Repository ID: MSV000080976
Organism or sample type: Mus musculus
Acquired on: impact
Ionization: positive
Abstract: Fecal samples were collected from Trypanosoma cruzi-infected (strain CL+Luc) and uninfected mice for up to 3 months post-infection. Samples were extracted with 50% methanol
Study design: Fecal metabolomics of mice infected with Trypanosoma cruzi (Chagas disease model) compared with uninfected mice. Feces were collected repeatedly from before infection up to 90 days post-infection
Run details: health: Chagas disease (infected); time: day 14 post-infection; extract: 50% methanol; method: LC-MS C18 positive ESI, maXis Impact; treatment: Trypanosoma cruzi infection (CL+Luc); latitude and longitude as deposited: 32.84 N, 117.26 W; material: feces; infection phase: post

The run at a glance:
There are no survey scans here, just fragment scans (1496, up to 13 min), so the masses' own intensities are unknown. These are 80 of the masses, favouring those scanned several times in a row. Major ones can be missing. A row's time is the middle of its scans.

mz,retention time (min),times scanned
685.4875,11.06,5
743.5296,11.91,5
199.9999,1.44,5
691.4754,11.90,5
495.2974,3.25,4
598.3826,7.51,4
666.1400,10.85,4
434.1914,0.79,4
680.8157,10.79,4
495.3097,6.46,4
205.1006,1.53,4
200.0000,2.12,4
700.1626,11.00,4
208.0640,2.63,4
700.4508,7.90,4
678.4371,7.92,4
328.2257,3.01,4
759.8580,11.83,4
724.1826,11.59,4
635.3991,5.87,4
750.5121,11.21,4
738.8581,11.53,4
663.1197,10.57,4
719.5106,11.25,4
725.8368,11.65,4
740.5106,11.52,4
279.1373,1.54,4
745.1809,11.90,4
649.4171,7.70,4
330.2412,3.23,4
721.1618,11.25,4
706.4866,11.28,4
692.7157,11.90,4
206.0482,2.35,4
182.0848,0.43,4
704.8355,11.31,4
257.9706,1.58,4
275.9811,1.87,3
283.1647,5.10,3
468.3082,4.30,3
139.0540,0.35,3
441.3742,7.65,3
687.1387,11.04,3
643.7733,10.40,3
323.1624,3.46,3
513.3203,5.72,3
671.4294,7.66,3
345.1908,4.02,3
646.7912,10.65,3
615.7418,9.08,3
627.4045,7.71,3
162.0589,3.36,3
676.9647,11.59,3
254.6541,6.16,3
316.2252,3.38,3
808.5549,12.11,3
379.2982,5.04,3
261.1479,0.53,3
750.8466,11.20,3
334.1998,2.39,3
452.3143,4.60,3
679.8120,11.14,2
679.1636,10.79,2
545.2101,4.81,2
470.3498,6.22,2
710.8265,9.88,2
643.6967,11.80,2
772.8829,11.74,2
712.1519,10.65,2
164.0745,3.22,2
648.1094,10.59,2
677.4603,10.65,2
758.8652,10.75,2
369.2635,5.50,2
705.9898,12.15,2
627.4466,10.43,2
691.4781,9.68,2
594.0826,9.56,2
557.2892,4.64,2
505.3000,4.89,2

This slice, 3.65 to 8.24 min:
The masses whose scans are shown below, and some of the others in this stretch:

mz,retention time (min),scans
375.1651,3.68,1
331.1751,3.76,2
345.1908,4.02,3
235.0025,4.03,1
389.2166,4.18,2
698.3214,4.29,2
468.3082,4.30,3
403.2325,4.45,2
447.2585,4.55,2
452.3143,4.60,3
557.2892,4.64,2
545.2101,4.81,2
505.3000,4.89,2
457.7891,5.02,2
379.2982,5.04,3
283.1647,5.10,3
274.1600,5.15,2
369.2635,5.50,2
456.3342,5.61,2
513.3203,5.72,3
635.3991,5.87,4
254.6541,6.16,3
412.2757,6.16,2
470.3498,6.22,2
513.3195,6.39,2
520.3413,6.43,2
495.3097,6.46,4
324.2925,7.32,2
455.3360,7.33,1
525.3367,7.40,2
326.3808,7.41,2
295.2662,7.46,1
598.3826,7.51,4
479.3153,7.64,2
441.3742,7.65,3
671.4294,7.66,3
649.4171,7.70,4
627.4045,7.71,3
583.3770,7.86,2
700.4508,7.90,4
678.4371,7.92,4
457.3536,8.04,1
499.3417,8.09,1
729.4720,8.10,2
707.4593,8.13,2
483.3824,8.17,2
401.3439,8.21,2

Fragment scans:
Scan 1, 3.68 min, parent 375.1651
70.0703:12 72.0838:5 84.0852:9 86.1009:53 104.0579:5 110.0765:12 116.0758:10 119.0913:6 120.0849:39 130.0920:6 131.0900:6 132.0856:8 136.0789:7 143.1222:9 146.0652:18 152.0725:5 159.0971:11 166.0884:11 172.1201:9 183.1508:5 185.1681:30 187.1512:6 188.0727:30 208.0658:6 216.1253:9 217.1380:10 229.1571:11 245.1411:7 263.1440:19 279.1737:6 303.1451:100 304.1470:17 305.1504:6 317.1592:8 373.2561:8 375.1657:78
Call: Unknown.

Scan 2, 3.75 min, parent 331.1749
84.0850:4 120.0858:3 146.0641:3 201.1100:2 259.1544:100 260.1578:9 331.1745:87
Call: Candidate ion formulas, none certain: C20H27O2S+ 0.28.

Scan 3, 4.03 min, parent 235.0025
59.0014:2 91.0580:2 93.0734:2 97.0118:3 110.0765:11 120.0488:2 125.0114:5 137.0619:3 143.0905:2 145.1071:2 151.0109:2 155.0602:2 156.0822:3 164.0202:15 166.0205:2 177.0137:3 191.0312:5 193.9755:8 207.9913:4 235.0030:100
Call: Neutral losses: HCN to 207.9913.

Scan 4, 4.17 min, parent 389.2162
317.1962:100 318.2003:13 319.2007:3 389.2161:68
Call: Likely formula C17H34O8 ([M+Na]+, ion C17H34NaO8+). A better scan would help confirm this. Confidence 0.76.
Chance of each structure for C17H34O8 [M+Na]+: CCCCOCCOCCOCCOCCOCCOCCC(=O)O 23%; other 77%

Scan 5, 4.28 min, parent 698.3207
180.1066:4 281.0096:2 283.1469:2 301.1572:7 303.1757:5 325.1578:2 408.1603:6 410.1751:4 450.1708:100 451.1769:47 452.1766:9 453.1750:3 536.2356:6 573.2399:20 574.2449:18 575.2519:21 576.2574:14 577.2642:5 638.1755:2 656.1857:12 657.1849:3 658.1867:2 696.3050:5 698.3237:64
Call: Likely formula C35H47N5O8S ([M+H]+, ion C35H48N5O8S+). Confidence 0.73.
Chance of each structure for C35H47N5O8S [M+H]+: C=CC1=C(C)C(Cc2[nH]c(Cc3[nH]c(CC4NC(=O)C(CC)=C4C)c(C)c3CCC(=O)O)c(CCC(=O)NCCS(=O)(=O)O)c2C)NC1=O (in silico) 15%; other 85%
Annotated peaks: 180.1066 C7H18NO2S+; 573.2399 C28H37N4O7S+; 576.2574 C32H38N3O5S+; 698.3237 C35H48N5O8S+ (precursor)

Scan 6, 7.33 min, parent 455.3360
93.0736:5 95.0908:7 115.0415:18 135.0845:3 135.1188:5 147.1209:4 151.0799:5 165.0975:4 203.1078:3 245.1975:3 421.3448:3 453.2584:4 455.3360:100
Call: Best ion formula, uncertain: C24H48NaO6+. A better scan would help confirm this.

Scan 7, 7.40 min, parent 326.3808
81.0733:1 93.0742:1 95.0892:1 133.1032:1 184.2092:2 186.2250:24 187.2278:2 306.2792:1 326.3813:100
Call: Best ion formula, uncertain: C22H48N+. A better scan would help confirm this.

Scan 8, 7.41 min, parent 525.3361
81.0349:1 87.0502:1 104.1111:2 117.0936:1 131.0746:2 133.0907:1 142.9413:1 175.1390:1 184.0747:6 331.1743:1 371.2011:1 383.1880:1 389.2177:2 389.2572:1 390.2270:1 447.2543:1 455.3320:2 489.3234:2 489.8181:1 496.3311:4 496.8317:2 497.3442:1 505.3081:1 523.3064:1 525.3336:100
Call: Neutral losses: CO to 497.3442.

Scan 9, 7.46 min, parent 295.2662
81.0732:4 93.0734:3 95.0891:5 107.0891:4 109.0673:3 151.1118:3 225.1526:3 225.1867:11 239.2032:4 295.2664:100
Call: Best ion formula, uncertain: C19H35O2+. A better scan would help confirm this.

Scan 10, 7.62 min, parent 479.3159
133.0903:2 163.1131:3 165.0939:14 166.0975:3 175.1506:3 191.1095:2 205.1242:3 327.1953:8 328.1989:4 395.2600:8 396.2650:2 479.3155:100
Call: Likely formula C29H44O4 ([M+Na]+, ion C29H44NaO4+).

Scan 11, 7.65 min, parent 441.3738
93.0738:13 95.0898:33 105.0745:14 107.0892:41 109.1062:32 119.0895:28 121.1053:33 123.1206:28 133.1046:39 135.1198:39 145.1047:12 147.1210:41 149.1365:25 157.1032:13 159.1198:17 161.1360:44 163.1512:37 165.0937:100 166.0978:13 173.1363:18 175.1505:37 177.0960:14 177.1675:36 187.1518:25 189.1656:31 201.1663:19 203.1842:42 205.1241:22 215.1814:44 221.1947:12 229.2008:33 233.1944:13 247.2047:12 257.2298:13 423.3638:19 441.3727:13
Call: Composition C30H49O2+; not identified further. A better scan would help confirm this. Some main peaks are unassigned, so the spectrum may be mixed.

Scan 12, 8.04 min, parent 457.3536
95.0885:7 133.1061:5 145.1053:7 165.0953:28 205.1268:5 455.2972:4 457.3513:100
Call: Best ion formula, uncertain: C26H49O6+.

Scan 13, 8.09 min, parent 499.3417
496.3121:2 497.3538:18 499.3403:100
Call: Best ion formula, uncertain: C29H48NaO5+. A better scan would help confirm this.

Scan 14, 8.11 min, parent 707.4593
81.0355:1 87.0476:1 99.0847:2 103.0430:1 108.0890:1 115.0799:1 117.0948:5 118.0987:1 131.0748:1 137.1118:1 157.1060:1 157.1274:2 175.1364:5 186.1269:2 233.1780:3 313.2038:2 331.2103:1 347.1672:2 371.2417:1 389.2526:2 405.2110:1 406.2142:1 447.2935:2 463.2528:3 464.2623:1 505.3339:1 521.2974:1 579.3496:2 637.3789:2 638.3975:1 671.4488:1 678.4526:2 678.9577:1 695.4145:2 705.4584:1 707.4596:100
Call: Best ion formula, uncertain: C34H68NaO13+. A better scan would help confirm this.

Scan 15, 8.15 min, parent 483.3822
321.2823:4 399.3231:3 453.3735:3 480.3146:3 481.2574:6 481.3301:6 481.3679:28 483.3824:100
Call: Best ion formula, uncertain: C30H52NaO3+. A better scan would help confirm this.

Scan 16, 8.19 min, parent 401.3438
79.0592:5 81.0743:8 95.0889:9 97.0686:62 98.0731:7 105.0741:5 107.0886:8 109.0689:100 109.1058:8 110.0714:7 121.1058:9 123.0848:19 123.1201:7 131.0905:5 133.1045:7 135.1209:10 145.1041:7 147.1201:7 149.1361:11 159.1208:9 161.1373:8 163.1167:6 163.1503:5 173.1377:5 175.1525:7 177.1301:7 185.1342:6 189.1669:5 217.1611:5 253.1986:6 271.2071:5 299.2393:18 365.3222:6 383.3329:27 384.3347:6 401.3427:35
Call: Likely formula C27H44O2 ([M+H]+, ion C27H45O2+). Some main peaks are unassigned, so the spectrum may be mixed.

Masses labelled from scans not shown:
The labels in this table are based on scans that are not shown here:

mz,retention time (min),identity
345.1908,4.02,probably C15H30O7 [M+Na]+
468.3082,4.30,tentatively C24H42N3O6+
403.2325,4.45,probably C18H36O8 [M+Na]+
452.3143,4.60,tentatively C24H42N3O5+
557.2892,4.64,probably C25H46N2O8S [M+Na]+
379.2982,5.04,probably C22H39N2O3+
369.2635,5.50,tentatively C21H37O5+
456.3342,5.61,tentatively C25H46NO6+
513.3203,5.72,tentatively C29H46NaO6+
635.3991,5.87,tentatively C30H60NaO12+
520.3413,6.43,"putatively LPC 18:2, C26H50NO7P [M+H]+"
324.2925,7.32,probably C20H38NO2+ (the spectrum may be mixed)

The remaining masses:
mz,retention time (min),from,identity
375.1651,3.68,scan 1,no label
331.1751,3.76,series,"likely an ethoxylated polymer, one of a series with steps of C2H4O"
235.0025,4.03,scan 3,no label
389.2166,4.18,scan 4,probably C17H34O8 [M+Na]+
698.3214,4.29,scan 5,probably C35H47N5O8S [M+H]+
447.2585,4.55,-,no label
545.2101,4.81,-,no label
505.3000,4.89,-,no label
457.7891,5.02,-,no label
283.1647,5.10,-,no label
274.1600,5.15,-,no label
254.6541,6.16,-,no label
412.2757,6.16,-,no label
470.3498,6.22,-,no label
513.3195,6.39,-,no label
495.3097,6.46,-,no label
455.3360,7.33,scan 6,tentatively C24H48NaO6+
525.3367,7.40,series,"likely an ethoxylated polymer, one of a series with steps of C2H4O"
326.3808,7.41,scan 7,tentatively C22H48N+
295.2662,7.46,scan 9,tentatively C19H35O2+
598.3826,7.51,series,"likely an ethoxylated polymer, one of a series with steps of C2H4O"
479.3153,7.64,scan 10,probably C29H44O4 [M+Na]+
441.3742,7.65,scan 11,probably C30H49O2+ (the spectrum may be mixed)
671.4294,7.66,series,"likely an ethoxylated polymer, one of a series with steps of C2H4O"
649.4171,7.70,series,"likely an ethoxylated polymer, one of a series with steps of C2H4O"
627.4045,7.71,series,"likely an ethoxylated polymer, one of a series with steps of C2H4O"
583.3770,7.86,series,"likely an ethoxylated polymer, one of a series with steps of C2H4O"
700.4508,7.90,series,"likely an ethoxylated polymer, one of a series with steps of C2H4O"
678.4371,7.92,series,"likely an ethoxylated polymer, one of a series with steps of C2H4O"
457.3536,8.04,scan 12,tentatively C26H49O6+
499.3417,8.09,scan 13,tentatively C29H48NaO5+
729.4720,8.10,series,"likely an ethoxylated polymer, one of a series with steps of C2H4O"
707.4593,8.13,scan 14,"tentatively C34H68NaO13+, in a PEG-type series, so probably a contaminant"
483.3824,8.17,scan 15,tentatively C30H52NaO3+
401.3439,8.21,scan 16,probably C27H44O2 [M+H]+ (the spectrum may be mixed)